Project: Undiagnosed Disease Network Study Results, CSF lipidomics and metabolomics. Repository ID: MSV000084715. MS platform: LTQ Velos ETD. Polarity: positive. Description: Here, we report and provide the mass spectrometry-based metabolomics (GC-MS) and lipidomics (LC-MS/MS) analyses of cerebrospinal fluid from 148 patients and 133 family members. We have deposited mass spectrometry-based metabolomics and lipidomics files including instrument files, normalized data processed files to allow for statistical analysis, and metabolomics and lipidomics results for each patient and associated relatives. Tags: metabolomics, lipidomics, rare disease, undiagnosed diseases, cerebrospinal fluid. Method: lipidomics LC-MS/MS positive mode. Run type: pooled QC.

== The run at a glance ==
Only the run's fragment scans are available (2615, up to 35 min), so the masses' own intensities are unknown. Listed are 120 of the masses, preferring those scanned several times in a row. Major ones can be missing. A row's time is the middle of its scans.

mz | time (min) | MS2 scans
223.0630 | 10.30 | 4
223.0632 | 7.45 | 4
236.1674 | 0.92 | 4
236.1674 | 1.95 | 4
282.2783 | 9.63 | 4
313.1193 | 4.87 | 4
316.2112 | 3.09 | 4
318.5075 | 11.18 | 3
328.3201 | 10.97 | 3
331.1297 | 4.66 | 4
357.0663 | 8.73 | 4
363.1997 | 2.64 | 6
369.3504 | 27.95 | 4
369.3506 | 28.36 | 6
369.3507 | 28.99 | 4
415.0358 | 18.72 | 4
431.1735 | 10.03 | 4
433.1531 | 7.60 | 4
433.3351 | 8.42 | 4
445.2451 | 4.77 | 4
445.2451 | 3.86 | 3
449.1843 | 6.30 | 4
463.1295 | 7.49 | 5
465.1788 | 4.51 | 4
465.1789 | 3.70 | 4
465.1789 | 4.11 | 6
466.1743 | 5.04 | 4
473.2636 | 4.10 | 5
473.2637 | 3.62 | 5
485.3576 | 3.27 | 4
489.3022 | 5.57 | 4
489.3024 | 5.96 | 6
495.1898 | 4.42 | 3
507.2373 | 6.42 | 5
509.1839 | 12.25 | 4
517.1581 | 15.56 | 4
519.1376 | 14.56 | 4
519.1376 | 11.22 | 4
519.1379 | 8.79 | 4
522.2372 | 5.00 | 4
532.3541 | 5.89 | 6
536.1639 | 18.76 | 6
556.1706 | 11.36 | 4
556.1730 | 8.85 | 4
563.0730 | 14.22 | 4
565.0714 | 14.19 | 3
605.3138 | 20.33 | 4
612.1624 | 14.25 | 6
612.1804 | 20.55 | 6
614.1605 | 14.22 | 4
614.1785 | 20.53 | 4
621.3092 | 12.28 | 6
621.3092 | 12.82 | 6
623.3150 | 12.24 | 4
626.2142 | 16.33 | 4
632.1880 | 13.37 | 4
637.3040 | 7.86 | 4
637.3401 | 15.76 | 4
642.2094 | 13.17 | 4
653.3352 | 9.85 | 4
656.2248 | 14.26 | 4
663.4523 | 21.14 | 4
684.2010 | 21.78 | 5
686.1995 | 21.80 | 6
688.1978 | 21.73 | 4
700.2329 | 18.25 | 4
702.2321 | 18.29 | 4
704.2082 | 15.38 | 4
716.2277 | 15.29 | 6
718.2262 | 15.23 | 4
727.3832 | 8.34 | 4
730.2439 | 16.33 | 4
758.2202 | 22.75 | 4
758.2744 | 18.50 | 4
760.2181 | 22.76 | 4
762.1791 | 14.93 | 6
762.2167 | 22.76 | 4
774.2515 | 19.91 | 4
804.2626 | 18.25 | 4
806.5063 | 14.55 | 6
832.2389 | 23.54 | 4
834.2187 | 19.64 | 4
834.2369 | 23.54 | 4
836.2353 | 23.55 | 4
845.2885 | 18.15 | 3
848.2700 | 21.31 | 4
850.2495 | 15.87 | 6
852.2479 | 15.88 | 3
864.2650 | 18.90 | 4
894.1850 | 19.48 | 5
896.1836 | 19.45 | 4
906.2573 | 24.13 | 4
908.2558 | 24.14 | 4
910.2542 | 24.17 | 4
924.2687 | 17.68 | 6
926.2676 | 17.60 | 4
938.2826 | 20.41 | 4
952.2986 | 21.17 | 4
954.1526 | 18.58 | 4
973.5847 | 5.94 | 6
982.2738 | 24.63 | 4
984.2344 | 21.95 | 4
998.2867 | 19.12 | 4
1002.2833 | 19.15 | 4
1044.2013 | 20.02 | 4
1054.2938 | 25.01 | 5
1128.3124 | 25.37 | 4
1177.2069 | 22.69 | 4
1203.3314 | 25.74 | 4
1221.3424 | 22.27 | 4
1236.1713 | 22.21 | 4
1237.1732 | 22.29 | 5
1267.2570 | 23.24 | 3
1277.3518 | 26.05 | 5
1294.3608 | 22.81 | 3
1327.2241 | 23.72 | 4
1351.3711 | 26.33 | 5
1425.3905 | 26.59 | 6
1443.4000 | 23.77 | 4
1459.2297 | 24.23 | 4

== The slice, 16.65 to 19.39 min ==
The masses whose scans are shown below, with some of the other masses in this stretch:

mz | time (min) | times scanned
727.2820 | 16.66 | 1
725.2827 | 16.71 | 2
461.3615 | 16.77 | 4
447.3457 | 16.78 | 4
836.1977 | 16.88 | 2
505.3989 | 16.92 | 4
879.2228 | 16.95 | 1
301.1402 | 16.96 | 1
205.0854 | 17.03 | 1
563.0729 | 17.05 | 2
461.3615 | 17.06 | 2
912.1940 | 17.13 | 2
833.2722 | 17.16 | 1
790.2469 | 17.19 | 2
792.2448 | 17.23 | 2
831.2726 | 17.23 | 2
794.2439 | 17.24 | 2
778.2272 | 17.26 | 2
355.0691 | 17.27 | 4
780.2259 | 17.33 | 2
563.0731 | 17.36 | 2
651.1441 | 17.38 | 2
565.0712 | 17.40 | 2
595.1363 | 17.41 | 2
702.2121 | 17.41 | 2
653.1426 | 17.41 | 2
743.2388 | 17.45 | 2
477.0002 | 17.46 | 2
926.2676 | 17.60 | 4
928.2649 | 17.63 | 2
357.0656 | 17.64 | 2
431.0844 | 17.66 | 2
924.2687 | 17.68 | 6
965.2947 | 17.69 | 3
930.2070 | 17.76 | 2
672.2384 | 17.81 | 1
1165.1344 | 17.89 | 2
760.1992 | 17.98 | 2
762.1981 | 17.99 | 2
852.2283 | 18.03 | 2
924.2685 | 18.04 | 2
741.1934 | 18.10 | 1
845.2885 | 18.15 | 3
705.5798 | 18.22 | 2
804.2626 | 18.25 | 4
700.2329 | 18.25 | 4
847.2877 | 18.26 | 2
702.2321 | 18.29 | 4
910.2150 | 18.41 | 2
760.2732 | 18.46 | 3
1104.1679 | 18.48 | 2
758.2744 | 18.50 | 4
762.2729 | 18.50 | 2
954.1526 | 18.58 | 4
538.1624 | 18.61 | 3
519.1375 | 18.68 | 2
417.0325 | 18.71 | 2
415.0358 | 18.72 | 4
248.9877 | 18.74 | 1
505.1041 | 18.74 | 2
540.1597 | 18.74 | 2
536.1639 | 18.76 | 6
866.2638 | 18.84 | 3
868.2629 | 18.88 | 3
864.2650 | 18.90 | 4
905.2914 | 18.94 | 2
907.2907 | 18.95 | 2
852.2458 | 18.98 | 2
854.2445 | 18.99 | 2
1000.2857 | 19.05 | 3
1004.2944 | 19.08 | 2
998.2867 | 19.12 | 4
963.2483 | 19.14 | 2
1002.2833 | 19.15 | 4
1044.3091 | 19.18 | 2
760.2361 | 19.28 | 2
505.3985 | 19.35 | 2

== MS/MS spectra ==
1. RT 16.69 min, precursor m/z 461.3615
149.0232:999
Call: Likely formula C29H48O4 ([M+H]+, ion C29H49O4+). (p = 0.97).
Possible structures for C29H48O4 [M+H]+ (probability):
  1-O-decyl 2-O-undecyl benzene-1,2-dicarboxylate, CCCCCCCCCCCOC(=O)c1ccccc1C(=O)OCCCCCCCCCC (0.25)
  CCCCCCCCCCCCCCOC(=O)c1ccccc1C(=O)OC(C(C)C)C(C)C (0.04)
  2-O-heptan-2-yl 1-O-tetradecyl benzene-1,2-dicarboxylate, CCCCCCCCCCCCCCOC(=O)c1ccccc1C(=O)OC(C)CCCCC (0.03)
  1-O-decyl 2-O-(9-methyldecyl) benzene-1,2-dicarboxylate, CCCCCCCCCCOC(=O)c1ccccc1C(=O)OCCCCCCCCC(C)C (0.03)
  not listed (0.65)
Annotated peaks:
  149.0232 = C8H5O3+

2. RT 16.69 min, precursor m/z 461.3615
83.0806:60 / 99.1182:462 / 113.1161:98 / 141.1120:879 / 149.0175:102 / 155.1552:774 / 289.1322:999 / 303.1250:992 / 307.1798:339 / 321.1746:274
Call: Composition C29H49O4+; not identified further. A better scan would help confirm this. Much of the strong signal is not assigned to this ion.

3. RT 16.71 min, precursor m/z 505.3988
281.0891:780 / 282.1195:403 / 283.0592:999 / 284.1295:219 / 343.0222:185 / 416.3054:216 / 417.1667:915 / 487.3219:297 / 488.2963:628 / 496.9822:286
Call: Ion formula probably C30H53N2O4+. A better scan would help confirm this. Much of the strong signal is not assigned to this ion.

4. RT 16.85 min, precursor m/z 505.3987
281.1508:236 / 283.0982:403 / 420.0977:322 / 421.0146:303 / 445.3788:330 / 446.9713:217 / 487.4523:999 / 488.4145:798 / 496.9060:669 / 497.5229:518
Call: Ion formula probably C30H53N2O4+. A better scan would help confirm this. Much of the strong signal is not assigned to this ion.

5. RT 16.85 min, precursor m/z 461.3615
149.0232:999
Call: Likely formula C29H48O4 ([M+H]+, ion C29H49O4+). (p = 0.97). Likely class: Benzene and substituted derivatives.
Possible structures for C29H48O4 [M+H]+ (probability):
  1-O-decyl 2-O-undecyl benzene-1,2-dicarboxylate, CCCCCCCCCCCOC(=O)c1ccccc1C(=O)OCCCCCCCCCC (0.25)
  CCCCCCCCCCCCCCOC(=O)c1ccccc1C(=O)OC(C(C)C)C(C)C (0.04)
  2-O-heptan-2-yl 1-O-tetradecyl benzene-1,2-dicarboxylate, CCCCCCCCCCCCCCOC(=O)c1ccccc1C(=O)OC(C)CCCCC (0.03)
  1-O-decyl 2-O-(9-methyldecyl) benzene-1,2-dicarboxylate, CCCCCCCCCCOC(=O)c1ccccc1C(=O)OCCCCCCCCC(C)C (0.03)
  not listed (0.65)
Annotated peaks:
  149.0232 = C8H5O3+

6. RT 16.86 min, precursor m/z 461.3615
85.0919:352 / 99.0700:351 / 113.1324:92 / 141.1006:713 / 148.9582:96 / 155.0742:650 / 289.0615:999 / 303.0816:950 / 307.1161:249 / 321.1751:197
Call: Composition C29H49O4+; not identified further. A better scan would help confirm this. Much of the strong signal is not assigned to this ion.

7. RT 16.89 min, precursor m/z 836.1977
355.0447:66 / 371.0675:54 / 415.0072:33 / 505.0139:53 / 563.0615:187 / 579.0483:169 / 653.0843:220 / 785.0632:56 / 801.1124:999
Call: Reads as siloxane background ion. A better scan would help confirm this. (p = 0.93)

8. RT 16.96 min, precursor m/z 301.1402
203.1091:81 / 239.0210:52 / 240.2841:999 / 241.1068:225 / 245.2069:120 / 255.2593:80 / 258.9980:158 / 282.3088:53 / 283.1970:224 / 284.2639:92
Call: Composition C16H22NaO4+; not identified further. Another ion of the same compound would help confirm this.

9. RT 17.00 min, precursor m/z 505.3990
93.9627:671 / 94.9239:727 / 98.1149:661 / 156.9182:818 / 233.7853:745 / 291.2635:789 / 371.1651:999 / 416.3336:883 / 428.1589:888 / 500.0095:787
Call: Ion formula probably C30H53N2O4+. A better scan would help confirm this.

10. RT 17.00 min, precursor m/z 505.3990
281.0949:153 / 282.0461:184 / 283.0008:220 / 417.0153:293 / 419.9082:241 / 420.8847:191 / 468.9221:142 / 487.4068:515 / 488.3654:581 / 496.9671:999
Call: Ion formula probably C30H53N2O4+. A better scan would help confirm this. Much of the strong signal is not assigned to this ion.

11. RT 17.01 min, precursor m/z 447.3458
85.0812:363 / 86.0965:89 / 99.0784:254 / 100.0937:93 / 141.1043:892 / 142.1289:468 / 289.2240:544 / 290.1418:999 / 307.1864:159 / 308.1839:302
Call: Ion formula probably C28H47O4+. A better scan would help confirm this. Much of the strong signal is not assigned to this ion.

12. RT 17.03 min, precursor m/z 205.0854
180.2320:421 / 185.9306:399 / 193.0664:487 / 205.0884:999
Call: Ion formula probably C12H13O3+. A better scan would help confirm this.

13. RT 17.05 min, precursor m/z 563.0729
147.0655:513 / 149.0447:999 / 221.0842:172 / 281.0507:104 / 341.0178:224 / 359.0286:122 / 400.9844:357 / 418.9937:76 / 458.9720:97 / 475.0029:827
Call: Reads as siloxane background ion. (p = 0.95)

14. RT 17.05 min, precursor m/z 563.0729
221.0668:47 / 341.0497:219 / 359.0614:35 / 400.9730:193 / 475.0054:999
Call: Reads as siloxane background ion. A better scan would help confirm this. (p = 0.93)

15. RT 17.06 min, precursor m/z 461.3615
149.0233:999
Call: Likely formula C29H48O4 ([M+H]+, ion C29H49O4+). (p = 0.97). Likely class: Benzene and substituted derivatives.
Possible structures for C29H48O4 [M+H]+ (probability):
  1-O-decyl 2-O-undecyl benzene-1,2-dicarboxylate, CCCCCCCCCCCOC(=O)c1ccccc1C(=O)OCCCCCCCCCC (0.25)
  CCCCCCCCCCCCCCOC(=O)c1ccccc1C(=O)OC(C(C)C)C(C)C (0.04)
  2-O-heptan-2-yl 1-O-tetradecyl benzene-1,2-dicarboxylate, CCCCCCCCCCCCCCOC(=O)c1ccccc1C(=O)OC(C)CCCCC (0.03)
  1-O-decyl 2-O-(9-methyldecyl) benzene-1,2-dicarboxylate, CCCCCCCCCCOC(=O)c1ccccc1C(=O)OCCCCCCCCC(C)C (0.03)
  not listed (0.65)
Annotated peaks:
  149.0233 = C8H5O3+

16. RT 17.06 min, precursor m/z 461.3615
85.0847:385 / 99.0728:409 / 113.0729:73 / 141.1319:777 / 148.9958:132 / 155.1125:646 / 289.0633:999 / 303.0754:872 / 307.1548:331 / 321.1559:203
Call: Ion formula probably C29H49O4+. A better scan would help confirm this. Much of the strong signal is not assigned to this ion.

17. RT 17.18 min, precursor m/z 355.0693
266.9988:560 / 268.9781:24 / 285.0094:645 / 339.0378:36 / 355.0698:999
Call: Reads as siloxane background ion. (p = 0.95)

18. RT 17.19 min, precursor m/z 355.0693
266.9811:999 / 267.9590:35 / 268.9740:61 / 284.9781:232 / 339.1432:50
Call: Reads as inorganic or metal-containing ion. (p = 0.80)

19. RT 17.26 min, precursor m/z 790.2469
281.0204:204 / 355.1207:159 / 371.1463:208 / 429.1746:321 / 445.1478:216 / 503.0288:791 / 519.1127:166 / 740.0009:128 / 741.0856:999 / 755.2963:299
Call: Reads as siloxane background ion. A better scan would help confirm this. (p = 0.93)

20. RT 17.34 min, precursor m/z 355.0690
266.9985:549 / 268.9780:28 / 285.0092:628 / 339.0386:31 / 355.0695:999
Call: Reads as siloxane background ion. (p = 0.95)

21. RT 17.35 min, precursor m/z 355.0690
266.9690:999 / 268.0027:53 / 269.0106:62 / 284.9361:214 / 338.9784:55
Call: Reads as inorganic or metal-containing ion. A better scan would help confirm this. (p = 0.78)

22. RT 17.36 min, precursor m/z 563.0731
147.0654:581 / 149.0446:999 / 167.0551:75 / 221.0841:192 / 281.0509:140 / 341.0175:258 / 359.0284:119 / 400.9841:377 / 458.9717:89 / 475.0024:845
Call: Reads as siloxane background ion. (p = 0.95)

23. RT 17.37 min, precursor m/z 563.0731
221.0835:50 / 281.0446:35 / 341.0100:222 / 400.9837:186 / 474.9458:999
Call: Reads as siloxane background ion. A better scan would help confirm this. (p = 0.93)

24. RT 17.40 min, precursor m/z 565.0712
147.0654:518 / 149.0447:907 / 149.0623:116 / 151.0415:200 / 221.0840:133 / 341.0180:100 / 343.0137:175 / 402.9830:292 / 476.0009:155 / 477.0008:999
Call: Reads as siloxane background ion. (p = 0.95)

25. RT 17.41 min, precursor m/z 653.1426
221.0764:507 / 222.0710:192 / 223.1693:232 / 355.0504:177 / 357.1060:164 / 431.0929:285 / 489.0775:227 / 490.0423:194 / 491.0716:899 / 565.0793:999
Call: Reads as siloxane background ion. A better scan would help confirm this. (p = 0.93)

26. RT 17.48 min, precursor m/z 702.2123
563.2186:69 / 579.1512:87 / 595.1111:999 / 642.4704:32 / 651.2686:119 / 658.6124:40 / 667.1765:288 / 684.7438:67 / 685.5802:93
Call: Precursor loses H2O + NH3 to 667.1765. Formula candidates: C30H35F3N3O13+ 0.95. If right, neutral C30H34F3N3O13, [M+H]+. Under C30H35F3N3O13+: assigned product ions: 667.1765 C30H30F3N2O12+, 595.1111 C27H22F3O12+. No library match.

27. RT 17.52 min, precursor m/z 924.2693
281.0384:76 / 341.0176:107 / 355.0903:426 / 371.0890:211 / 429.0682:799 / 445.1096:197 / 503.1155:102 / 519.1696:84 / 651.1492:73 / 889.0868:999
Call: Reads as siloxane background ion. A better scan would help confirm this. (p = 0.93)

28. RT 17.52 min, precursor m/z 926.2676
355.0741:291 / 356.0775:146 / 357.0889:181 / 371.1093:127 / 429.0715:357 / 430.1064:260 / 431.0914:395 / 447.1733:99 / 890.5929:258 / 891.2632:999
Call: Reads as siloxane background ion. A better scan would help confirm this. (p = 0.93)

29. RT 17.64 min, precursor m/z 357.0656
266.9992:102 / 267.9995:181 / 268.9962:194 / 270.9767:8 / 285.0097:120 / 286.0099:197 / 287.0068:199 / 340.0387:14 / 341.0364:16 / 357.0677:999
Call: Formula candidates: C14H18N2O5PS+ 0.15; C15H18ClN2O4S+ 0.08. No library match.

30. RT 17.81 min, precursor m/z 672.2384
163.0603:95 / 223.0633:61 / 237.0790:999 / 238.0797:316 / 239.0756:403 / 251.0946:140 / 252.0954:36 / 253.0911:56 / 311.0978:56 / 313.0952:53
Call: Formula candidates: C26H42NO19+ 0.09. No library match.

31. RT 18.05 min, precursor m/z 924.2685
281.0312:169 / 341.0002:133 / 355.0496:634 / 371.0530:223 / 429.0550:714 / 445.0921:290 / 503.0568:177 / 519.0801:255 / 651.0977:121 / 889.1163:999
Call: Reads as siloxane background ion. A better scan would help confirm this. (p = 0.93)

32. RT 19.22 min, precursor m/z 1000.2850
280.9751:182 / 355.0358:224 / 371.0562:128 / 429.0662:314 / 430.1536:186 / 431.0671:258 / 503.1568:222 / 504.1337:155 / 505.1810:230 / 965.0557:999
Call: Reads as siloxane background ion. A better scan would help confirm this. (p = 0.92)

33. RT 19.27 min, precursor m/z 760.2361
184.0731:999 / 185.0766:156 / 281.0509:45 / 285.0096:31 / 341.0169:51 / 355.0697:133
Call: Reads as siloxane background ion. A better scan would help confirm this. (p = 0.92)

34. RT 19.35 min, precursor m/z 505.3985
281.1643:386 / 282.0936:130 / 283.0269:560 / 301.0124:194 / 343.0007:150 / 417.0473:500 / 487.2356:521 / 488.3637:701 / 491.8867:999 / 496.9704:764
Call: Ion formula probably C30H53N2O4+. A better scan would help confirm this.

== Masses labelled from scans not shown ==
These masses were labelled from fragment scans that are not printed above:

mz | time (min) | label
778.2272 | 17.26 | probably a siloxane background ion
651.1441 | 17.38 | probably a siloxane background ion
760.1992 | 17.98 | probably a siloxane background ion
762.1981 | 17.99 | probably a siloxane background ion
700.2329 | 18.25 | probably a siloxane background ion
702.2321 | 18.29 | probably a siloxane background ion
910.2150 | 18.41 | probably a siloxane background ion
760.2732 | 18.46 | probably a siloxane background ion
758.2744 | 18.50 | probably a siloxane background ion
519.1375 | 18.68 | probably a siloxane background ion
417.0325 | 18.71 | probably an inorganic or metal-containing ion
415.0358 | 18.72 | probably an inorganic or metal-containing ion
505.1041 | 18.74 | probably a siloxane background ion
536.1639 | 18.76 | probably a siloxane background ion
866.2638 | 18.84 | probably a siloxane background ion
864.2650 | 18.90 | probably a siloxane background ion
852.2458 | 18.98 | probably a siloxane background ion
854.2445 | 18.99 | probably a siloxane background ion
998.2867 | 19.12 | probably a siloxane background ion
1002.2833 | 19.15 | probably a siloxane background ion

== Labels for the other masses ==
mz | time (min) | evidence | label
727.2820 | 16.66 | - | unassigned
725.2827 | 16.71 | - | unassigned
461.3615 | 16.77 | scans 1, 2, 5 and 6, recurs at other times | probably C29H48O4 [M+H]+ (perhaps background, or a peak's tail)
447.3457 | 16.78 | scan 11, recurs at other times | tentatively C28H47O4+ (the spectrum may be mixed) (perhaps background, or a peak's tail)
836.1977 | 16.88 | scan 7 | probably a siloxane background ion
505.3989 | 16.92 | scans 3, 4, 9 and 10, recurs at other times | tentatively C30H53N2O4+ (the spectrum may be mixed) (perhaps background, or a peak's tail)
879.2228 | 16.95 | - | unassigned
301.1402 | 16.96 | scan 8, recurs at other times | probably C16H22NaO4+ (perhaps background, or a peak's tail)
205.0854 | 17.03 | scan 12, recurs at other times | tentatively C12H13O3+ (perhaps background, or a peak's tail)
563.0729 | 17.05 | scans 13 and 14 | probably a siloxane background ion
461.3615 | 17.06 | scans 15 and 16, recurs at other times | probably C29H48O4 [M+H]+ (perhaps background, or a peak's tail)
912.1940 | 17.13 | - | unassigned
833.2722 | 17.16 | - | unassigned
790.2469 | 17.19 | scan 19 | probably a siloxane background ion
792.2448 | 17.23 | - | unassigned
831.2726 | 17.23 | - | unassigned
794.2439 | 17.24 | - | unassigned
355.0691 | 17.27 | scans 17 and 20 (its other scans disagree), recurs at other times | probably a siloxane background ion (perhaps background, or a peak's tail)
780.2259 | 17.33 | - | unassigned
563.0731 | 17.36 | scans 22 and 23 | probably a siloxane background ion
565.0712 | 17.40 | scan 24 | probably a siloxane background ion
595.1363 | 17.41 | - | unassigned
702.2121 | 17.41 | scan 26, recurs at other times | unassigned (perhaps background, or a peak's tail)
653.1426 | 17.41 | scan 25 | probably a siloxane background ion
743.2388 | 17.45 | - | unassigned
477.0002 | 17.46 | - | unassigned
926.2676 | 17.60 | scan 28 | probably a siloxane background ion
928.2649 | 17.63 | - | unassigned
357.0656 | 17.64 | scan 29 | unassigned
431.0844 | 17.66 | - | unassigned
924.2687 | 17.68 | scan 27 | probably a siloxane background ion
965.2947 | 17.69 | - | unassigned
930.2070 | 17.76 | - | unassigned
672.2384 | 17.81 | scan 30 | unassigned
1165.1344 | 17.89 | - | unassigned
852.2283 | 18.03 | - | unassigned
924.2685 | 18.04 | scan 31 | probably a siloxane background ion
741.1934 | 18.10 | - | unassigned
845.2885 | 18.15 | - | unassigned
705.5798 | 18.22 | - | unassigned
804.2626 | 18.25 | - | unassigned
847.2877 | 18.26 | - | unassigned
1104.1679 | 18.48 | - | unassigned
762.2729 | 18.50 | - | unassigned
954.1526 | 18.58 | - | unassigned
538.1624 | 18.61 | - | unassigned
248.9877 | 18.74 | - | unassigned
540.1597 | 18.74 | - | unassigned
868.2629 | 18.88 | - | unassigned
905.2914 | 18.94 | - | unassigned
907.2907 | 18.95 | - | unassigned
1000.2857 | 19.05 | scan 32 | probably a siloxane background ion
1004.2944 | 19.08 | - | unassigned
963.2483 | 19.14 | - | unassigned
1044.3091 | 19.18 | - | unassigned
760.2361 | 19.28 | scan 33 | probably a siloxane background ion
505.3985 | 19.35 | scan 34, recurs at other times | tentatively C30H53N2O4+ (perhaps background, or a peak's tail)